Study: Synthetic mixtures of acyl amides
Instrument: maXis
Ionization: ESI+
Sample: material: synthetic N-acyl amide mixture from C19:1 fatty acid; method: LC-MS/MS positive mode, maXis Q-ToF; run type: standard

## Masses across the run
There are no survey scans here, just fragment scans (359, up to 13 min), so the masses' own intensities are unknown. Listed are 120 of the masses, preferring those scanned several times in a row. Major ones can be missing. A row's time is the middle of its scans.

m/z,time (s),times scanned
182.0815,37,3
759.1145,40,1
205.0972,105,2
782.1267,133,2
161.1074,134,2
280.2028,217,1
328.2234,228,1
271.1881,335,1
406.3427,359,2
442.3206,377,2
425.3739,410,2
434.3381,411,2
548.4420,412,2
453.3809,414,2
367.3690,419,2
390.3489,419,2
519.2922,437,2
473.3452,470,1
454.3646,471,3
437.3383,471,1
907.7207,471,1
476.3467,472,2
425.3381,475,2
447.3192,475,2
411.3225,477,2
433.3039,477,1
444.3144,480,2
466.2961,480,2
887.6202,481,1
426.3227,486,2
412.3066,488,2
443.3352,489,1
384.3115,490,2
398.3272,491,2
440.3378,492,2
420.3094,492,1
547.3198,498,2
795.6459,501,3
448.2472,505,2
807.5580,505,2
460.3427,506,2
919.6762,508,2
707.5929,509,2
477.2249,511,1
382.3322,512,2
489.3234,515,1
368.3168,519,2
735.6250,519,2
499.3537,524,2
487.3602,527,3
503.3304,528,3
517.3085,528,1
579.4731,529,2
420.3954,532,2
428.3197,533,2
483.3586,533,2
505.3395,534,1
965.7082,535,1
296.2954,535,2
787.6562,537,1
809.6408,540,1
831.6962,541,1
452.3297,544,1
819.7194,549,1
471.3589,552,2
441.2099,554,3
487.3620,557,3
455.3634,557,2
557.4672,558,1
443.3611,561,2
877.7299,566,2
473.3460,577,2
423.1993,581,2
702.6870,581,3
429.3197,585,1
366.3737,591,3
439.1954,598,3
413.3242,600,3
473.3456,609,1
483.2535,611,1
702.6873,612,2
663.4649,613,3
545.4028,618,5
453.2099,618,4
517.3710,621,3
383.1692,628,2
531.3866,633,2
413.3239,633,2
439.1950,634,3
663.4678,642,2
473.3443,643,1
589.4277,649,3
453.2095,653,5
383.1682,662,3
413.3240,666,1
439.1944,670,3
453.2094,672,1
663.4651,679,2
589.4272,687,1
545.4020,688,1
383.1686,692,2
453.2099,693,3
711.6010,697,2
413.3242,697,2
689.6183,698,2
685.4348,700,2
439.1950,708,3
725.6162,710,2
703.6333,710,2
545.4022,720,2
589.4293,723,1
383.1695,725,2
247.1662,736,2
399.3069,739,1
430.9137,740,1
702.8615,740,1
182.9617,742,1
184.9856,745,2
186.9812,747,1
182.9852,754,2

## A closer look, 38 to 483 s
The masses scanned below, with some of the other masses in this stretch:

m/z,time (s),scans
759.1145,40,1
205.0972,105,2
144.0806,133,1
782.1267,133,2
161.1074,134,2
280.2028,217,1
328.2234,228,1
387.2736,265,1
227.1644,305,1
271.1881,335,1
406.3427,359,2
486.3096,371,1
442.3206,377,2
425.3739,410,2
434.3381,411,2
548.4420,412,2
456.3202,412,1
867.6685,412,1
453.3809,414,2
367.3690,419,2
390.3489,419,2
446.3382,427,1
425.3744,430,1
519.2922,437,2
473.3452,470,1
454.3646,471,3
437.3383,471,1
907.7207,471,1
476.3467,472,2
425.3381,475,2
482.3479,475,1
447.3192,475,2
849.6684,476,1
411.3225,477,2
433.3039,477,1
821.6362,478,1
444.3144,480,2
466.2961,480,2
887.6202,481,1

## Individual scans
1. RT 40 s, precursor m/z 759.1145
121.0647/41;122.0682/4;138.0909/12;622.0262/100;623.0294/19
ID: Small ions: 138.0909 C8H12NO+, 121.0647 C8H9O+.

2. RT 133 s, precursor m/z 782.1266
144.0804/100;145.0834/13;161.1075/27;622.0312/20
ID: Small ions: 161.1075 C10H13N2+, 144.0804 C10H10N+.

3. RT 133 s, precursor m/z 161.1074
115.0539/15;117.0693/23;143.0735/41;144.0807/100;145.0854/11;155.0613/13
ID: [M+H]+ of C10H12N2, probably Tryptamine, NCCc1c[nH]c2ccccc12. (p = 0.83). Likely class: Indoles and derivatives.
Chance of each structure for C10H12N2 [M+H]+: Tryptamine, NCCc1c[nH]c2ccccc12: 0.83; other: 0.17
Fragment ions: m/z 115.0539 C9H7+ (loss of CH6N2); m/z 117.0693 C9H9+ (loss of CH4N2); m/z 143.0735 C10H9N+•; m/z 144.0807 C10H10N+ (loss of NH3)

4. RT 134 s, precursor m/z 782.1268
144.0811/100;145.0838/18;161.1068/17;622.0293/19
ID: Small ions: 161.1068 C10H13N2+, 144.0811 C10H10N+.

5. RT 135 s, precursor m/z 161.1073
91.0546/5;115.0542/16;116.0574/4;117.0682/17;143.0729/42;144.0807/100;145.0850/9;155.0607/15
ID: [M+H]+ of C10H12N2, probably Tryptamine, NCCc1c[nH]c2ccccc12. (p = 0.83). Likely class: Indoles and derivatives.
Chance of each structure for C10H12N2 [M+H]+: Tryptamine, NCCc1c[nH]c2ccccc12: 0.83; other: 0.17
Fragment ions: m/z 91.0546 C7H7+ (loss of C3H6N2); m/z 115.0542 C9H7+ (loss of CH6N2); m/z 143.0729 C10H9N+•; m/z 144.0807 C10H10N+ (loss of NH3)

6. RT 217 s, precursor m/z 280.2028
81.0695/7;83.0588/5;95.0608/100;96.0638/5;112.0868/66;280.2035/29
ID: Ion formula probably C15H26N3O2+. A better scan would help confirm this. (p = 0.73).
Fragment ions: m/z 81.0695 C6H9+ (loss of C9H17N3O2); m/z 95.0608 C5H7N2+ (loss of C10H19NO2); m/z 112.0868 C5H10N3+ (loss of C10H16O2); m/z 280.2035 C15H26N3O2+ (precursor)

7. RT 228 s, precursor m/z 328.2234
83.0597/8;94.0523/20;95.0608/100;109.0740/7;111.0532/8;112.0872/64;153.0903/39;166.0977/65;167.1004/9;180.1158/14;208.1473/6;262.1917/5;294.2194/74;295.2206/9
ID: Small ions: 166.0977 C8H12N3O+, 112.0872 C5H10N3+, 95.0608 C5H7N2+.

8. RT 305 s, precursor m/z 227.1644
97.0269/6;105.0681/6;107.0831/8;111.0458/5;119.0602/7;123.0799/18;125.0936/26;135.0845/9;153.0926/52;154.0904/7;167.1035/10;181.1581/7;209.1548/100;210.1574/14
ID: Ion formula probably C13H23O3+. This ion alone may not settle the call.

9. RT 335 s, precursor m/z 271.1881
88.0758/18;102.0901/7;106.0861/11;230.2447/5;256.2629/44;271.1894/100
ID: Small ions: 106.0861 C4H12NO2+.

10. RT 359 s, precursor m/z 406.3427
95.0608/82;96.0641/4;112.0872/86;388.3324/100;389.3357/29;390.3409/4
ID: Likely formula C24H43N3O2 ([M+H]+, ion C24H44N3O2+). (p = 0.71).
Fragment ions: m/z 95.0608 C5H7N2+; m/z 112.0872 C5H10N3+; m/z 388.3324 C24H42N3O+ (loss of H2O)

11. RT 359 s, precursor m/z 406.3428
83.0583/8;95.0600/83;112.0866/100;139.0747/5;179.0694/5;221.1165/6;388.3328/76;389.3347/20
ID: Likely formula C24H43N3O2 ([M+H]+, ion C24H44N3O2+). (p = 0.71).
Fragment ions: m/z 95.0600 C5H7N2+; m/z 112.0866 C5H10N3+; m/z 139.0747 C8H11O2+; m/z 388.3328 C24H42N3O+ (loss of H2O)

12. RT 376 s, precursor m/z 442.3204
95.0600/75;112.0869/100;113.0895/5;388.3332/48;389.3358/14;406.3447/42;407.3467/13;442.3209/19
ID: Small ions: 112.0869 C5H10N3+, 95.0600 C5H7N2+.

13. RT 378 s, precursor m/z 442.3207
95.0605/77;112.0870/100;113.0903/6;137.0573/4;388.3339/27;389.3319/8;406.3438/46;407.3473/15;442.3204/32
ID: Precursor loses HCl to 406.3438. Small ions: 112.0870 C5H10N3+, 95.0605 C5H7N2+.

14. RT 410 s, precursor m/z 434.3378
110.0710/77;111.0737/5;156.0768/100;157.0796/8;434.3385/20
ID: Ion formula C25H44N3O3+; adduct and structure open. (p = 1.00). Likely class: Carboxylic acids and derivatives.
Fragment ions: m/z 110.0710 C5H8N3+; m/z 156.0768 C6H10N3O2+; m/z 434.3385 C25H44N3O3+ (precursor)

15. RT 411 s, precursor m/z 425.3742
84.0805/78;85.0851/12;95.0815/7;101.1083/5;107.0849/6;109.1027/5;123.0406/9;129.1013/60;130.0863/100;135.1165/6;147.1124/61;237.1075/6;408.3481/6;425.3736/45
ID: Likely formula C25H48N2O3 ([M+H]+, ion C25H49N2O3+). (p = 0.96). Likely class: Carboxylic acids and derivatives.
Fragment ions: m/z 84.0805 C5H10N+; m/z 107.0849 C8H11+; m/z 129.1013 C6H13N2O+; m/z 130.0863 C6H12NO2+; m/z 135.1165 C10H15+; m/z 147.1124 C6H15N2O2+; m/z 408.3481 C25H46NO3+ (loss of NH3); m/z 425.3736 C25H49N2O3+ (precursor)

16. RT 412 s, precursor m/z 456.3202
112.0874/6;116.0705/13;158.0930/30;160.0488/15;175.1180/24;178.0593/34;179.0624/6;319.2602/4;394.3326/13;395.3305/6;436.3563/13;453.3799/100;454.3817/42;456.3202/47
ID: Ion formula C25H43N3NaO3+; adduct and structure open. This ion alone may not settle the call. Some main peaks are unassigned, so the spectrum may be mixed.

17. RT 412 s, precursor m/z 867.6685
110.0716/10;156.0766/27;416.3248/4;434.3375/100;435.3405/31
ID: Ion formula probably C50H87N6O6+. This ion alone may not settle the call. (p = 0.72).
Fragment ions: m/z 110.0716 C5H8N3+; m/z 156.0766 C6H10N3O2+; m/z 434.3375 C25H44N3O3+

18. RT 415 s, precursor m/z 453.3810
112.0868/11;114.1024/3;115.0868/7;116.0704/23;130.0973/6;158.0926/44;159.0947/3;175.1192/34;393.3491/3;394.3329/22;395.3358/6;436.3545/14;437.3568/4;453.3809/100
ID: Likely formula C25H48N4O3 ([M+H]+, ion C25H49N4O3+). (p = 0.99). Likely class: Carboxylic acids and derivatives.
Fragment ions: m/z 112.0868 C5H10N3+; m/z 114.1024 C5H12N3+; m/z 115.0868 C5H11N2O+; m/z 116.0704 C5H10NO2+; m/z 130.0973 C5H12N3O+; m/z 158.0926 C6H12N3O2+; m/z 175.1192 C6H15N4O2+; m/z 436.3545 C25H46N3O3+ (loss of NH3); m/z 453.3809 C25H49N4O3+ (precursor)

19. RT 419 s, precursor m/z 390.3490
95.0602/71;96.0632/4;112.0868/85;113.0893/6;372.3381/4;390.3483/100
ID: Likely formula C24H43N3O ([M+H]+, ion C24H44N3O+). (p = 1.00). Likely class: Fatty Acyls.
Fragment ions: m/z 95.0602 C5H7N2+; m/z 112.0868 C5H10N3+; m/z 372.3381 C24H42N3+ (loss of H2O); m/z 390.3483 C24H44N3O+ (precursor)

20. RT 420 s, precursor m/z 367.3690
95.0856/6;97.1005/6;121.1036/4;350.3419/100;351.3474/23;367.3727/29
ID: Lipid FA 19:1 amide of putrescine (C23H46N2O, [M+H]+); chains and positions are not fixed. (p = 1.00).
Fragment ions: m/z 95.0856 C7H11+; m/z 97.1005 C7H13+; m/z 350.3419 C23H44NO+ (loss of NH3); m/z 367.3727 C23H47N2O+ (precursor)

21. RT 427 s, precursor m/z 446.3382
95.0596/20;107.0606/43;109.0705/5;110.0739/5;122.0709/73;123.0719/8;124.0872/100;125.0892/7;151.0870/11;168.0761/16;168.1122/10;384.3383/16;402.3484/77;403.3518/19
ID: Ion formula probably C26H44N3O3+. (p = 0.80).
Fragment ions: m/z 95.0596 C5H7N2+; m/z 107.0606 C6H7N2+; m/z 122.0709 C6H8N3+; m/z 124.0872 C6H10N3+; m/z 151.0870 C8H11N2O+; m/z 168.0761 C7H10N3O2+; m/z 168.1122 C8H14N3O+; m/z 384.3383 C25H42N3+ (loss of CH2O3); m/z 402.3484 C25H44N3O+ (loss of CO2)

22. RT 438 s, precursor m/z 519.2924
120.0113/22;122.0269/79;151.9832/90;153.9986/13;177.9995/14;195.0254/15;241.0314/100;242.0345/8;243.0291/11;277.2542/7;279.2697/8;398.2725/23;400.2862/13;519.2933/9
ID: Not annotated.

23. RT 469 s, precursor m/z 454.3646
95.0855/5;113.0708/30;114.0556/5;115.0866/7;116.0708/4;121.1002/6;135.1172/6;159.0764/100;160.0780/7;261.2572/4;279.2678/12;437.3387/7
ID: Likely formula C25H47N3O4 ([M+H]+, ion C25H48N3O4+). (p = 0.99). Likely class: Carboxylic acids and derivatives.
Fragment ions: m/z 95.0855 C7H11+; m/z 113.0708 C5H9N2O+; m/z 114.0556 C5H8NO2+; m/z 115.0866 C5H11N2O+; m/z 116.0708 C5H10NO2+; m/z 121.1002 C9H13+; m/z 135.1172 C10H15+; m/z 159.0764 C6H11N2O3+; m/z 261.2572 C19H33+ (loss of C6H15N3O4); m/z 279.2678 C19H35O+ (loss of C6H13N3O3); m/z 437.3387 C25H45N2O4+ (loss of NH3)

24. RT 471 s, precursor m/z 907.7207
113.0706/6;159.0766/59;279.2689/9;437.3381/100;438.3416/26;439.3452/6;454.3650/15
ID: Appears at about the same time as scan 23, and the two masses fit one molecule, C25H47N3O4, as [M+H]+ there and [2M+H]+ here. So this ion is probably C50H95N6O8+.
Fragment ions: m/z 113.0706 C5H9N2O+; m/z 159.0766 C6H11N2O3+; m/z 279.2689 C19H35O+

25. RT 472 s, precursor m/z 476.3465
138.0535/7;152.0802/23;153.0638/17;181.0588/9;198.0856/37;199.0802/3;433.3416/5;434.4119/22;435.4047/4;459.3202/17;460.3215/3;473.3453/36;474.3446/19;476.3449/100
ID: Comes out with scan 23, and together they fit one molecule, C25H47N3O4, as [M+H]+ there and [M+Na]+ here. That would make the ion C25H47N3NaO4+.
Fragment ions: m/z 138.0535 C5H9NNaO2+; m/z 152.0802 C5H11N3NaO+; m/z 153.0638 C5H10N2NaO2+; m/z 181.0588 C6H10N2NaO3+; m/z 198.0856 C6H13N3NaO3+; m/z 459.3202 C25H44N2NaO4+ (loss of NH3); m/z 476.3449 C25H47N3NaO4+ (precursor)

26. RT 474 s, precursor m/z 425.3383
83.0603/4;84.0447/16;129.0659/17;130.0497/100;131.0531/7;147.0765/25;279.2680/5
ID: Ion formula C24H45N2O4+; adduct and structure open. (p = 0.99). Likely class: Carboxylic acids and derivatives.
Fragment ions: m/z 83.0603 C4H7N2+; m/z 84.0447 C4H6NO+; m/z 129.0659 C5H9N2O2+; m/z 130.0497 C5H8NO3+; m/z 147.0765 C5H11N2O3+; m/z 279.2680 C19H35O+ (loss of C5H10N2O3)

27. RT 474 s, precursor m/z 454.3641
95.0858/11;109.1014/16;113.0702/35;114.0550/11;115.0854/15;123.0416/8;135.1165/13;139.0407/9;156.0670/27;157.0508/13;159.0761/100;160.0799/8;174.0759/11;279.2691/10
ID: Likely formula C25H47N3O4 ([M+H]+, ion C25H48N3O4+). (p = 0.95). Likely class: Carboxylic acids and derivatives.
Fragment ions: m/z 95.0858 C7H11+; m/z 109.1014 C8H13+; m/z 113.0702 C5H9N2O+; m/z 114.0550 C5H8NO2+; m/z 135.1165 C10H15+; m/z 159.0761 C6H11N2O3+; m/z 174.0759 C7H12NO4+; m/z 279.2691 C19H35O+ (loss of C6H13N3O3)

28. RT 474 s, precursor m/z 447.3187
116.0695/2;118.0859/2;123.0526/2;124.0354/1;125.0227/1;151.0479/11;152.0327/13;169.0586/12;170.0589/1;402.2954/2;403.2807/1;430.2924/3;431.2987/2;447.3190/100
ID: Likely formula C24H44N2O4 ([M+Na]+, ion C24H44N2NaO4+). (p = 0.84). Likely class: Carboxylic acids and derivatives.
Fragment ions: m/z 118.0859 C5H12NO2+; m/z 125.0227 C6H5O3+; m/z 151.0479 C5H8N2NaO2+; m/z 152.0327 C5H7NNaO3+; m/z 169.0586 C5H10N2NaO3+; m/z 403.2807 C23H40NaO4+ (loss of CH4N2); m/z 430.2924 C24H41NNaO4+ (loss of NH3); m/z 447.3190 C24H44N2NaO4+ (precursor)

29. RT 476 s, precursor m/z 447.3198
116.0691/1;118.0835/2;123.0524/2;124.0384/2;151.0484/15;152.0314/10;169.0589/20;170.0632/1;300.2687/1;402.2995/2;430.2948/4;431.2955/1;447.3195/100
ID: Likely formula C24H44N2O4 ([M+Na]+, ion C24H44N2NaO4+). (p = 0.84). Likely class: Carboxylic acids and derivatives.
Fragment ions: m/z 124.0384 C6H6NO2+; m/z 151.0484 C5H8N2NaO2+; m/z 152.0314 C5H7NNaO3+; m/z 169.0589 C5H10N2NaO3+; m/z 300.2687 C21H34N+; m/z 447.3195 C24H44N2NaO4+ (precursor)

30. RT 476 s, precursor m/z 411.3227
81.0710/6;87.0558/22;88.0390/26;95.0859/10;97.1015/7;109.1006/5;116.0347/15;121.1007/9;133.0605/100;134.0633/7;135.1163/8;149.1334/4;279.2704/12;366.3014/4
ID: Ion formula C23H43N2O4+; adduct and structure open. (p = 1.00). Likely class: Carboxylic acids and derivatives.
Fragment ions: m/z 87.0558 C3H7N2O+; m/z 88.0390 C3H6NO2+; m/z 95.0859 C7H11+; m/z 97.1015 C7H13+; m/z 109.1006 C8H13+; m/z 116.0347 C4H6NO3+; m/z 121.1007 C9H13+; m/z 133.0605 C4H9N2O3+; m/z 135.1163 C10H15+; m/z 149.1334 C11H17+; m/z 366.3014 C22H40NO3+ (loss of CH3NO)

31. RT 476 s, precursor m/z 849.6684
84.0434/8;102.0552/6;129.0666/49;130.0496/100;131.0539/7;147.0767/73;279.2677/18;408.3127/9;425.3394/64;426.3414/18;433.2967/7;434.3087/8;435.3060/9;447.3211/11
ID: Elutes with scan 28, and the two masses fit one molecule, C24H44N2O4, as [M+Na]+ there and [2M+H]+ here. So this ion is probably C48H89N4O8+.
Fragment ions: m/z 102.0552 C4H8NO2+; m/z 129.0666 C5H9N2O2+; m/z 130.0496 C5H8NO3+; m/z 147.0767 C5H11N2O3+; m/z 279.2677 C19H35O+; m/z 425.3394 C27H43N3O+•; m/z 433.2967 C27H37N4O+; m/z 447.3211 C26H43N2O4+

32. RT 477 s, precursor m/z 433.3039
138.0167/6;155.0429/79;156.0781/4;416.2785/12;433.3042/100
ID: Ion formula probably C23H42N2NaO4+. (p = 0.76). Likely class: Carboxylic acids and derivatives.
Fragment ions: m/z 138.0167 C4H5NNaO3+; m/z 155.0429 C4H8N2NaO3+; m/z 156.0781 C9H11NNa+; m/z 416.2785 C23H39NNaO4+ (loss of NH3); m/z 433.3042 C23H42N2NaO4+ (precursor)

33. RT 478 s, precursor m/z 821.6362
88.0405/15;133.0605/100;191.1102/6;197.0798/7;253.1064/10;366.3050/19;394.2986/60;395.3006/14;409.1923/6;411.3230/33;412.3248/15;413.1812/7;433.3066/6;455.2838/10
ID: Ion formula probably C46H85N4O8+. This ion alone may not settle the call. (p = 0.61).
Fragment ions: m/z 133.0605 C4H9N2O3+; m/z 253.1064 C13H17O5+; m/z 394.2986 C26H38N2O+•; m/z 411.3230 C23H43N2O4+; m/z 433.3066 C25H41N2O4+

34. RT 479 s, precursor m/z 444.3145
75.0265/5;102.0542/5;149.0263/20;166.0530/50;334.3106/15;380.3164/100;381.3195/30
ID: Ion formula C24H46NO4S+; adduct and structure open. (p = 0.99). Likely class: Carboxylic acids and derivatives.
Fragment ions: m/z 75.0265 C3H7S+; m/z 102.0542 C4H8NO2+; m/z 149.0263 C5H9O3S+; m/z 166.0530 C5H12NO3S+; m/z 334.3106 C22H40NO+ (loss of C2H6O3S); m/z 380.3164 C23H42NO3+ (loss of CH4OS)

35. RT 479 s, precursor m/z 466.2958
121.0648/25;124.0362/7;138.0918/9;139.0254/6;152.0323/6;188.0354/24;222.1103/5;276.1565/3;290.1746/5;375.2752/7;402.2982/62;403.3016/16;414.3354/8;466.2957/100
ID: Likely formula C24H45NO4S ([M+Na]+, ion C24H45NNaO4S+). (p = 0.85). Likely class: Carboxylic acids and derivatives. This ion alone may not settle the call.
Fragment ions: m/z 121.0648 C8H9O+; m/z 124.0362 C4H7NNaO2+; m/z 138.0918 C8H12NO+; m/z 152.0323 C5H7NNaO3+; m/z 188.0354 C5H11NNaO3S+; m/z 222.1103 C10H17NNaO3+; m/z 276.1565 C14H23NNaO3+ (loss of C10H22OS); m/z 402.2982 C23H41NNaO3+ (loss of CH4OS); m/z 466.2957 C24H45NNaO4S+ (precursor)

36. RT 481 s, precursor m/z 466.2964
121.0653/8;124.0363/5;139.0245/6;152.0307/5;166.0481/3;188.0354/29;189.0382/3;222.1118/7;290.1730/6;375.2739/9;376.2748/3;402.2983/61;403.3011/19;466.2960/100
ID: Likely formula C24H45NO4S ([M+Na]+, ion C24H45NNaO4S+). (p = 0.92). Likely class: Carboxylic acids and derivatives. This ion alone may not settle the call.
Fragment ions: m/z 121.0653 C8H9O+; m/z 124.0363 C4H7NNaO2+; m/z 166.0481 C6H9NNaO3+; m/z 188.0354 C5H11NNaO3S+; m/z 222.1118 C12H16NO3+; m/z 290.1730 C15H25NNaO3+ (loss of C9H20OS); m/z 402.2983 C23H41NNaO3+ (loss of CH4OS); m/z 466.2960 C24H45NNaO4S+ (precursor)

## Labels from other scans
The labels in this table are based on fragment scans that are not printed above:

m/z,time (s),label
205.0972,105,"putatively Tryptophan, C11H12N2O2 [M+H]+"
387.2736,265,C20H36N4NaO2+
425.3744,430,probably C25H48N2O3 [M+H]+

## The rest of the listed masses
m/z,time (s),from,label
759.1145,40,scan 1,unassigned
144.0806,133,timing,probably [M+H-NH3]+ of the molecule that gives 161.1074 (likely Tryptamine)
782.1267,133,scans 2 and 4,unassigned
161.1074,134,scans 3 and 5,"likely Tryptamine, C10H12N2 [M+H]+"
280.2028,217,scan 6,tentatively C15H26N3O2+
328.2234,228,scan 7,unassigned
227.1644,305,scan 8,tentatively C13H23O3+
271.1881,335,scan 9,unassigned
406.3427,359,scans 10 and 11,probably C24H43N3O2 [M+H]+
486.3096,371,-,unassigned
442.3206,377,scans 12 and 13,unassigned
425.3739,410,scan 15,probably C25H48N2O3 [M+H]+
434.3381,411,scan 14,C25H44N3O3+
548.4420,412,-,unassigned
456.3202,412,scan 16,probably C25H43N3NaO3+ (the spectrum may be mixed)
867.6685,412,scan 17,tentatively C50H87N6O6+
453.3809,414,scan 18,probably C25H48N4O3 [M+H]+
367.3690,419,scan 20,"FA 19:1 amide of putrescine, C23H46N2O [M+H]+"
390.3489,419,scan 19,probably C24H43N3O [M+H]+
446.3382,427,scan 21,tentatively C26H44N3O3+
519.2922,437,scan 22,unassigned
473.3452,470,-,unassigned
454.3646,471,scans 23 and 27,probably C25H47N3O4 [M+H]+
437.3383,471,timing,probably [M+H-NH3]+ of the molecule that gives 454.3646 (C25H47N3O4)
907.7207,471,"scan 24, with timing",probably [2M+H]+ of the molecule that gives 454.3646 (C25H47N3O4)
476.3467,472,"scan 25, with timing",probably [M+Na]+ of the molecule that gives 454.3646 (C25H47N3O4)
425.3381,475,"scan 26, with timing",probably [M+H]+ of the molecule that gives 447.3192 (C24H44N2O4)
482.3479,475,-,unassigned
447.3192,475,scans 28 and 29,probably C24H44N2O4 [M+Na]+
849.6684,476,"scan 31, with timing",probably [2M+H]+ of the molecule that gives 447.3192 (C24H44N2O4)
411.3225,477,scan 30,C23H43N2O4+
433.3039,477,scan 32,tentatively C23H42N2NaO4+
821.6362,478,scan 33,tentatively C46H85N4O8+
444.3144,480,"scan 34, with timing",probably [M+H]+ of the molecule that gives 466.2961 (C24H45NO4S)
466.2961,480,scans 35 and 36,probably C24H45NO4S [M+Na]+
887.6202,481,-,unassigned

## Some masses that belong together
- At 134 s, 2 masses probably come from one molecule, likely Tryptamine (C10H12N2): 161.1074 [M+H]+ and 144.0806 [M+H-NH3]+.
- At 471 s, 4 masses probably come from one molecule, C25H47N3O4: 454.3646 [M+H]+, 476.3467 [M+Na]+, 907.7207 [2M+H]+ and 437.3383 [M+H-NH3]+.
- At 475 s, 3 masses probably come from one molecule, C24H44N2O4: 447.3192 [M+Na]+, 425.3381 [M+H]+ and 849.6684 [2M+H]+.
- At 480 s, 2 masses probably come from one molecule, C24H45NO4S: 466.2961 [M+Na]+ and 444.3144 [M+H]+.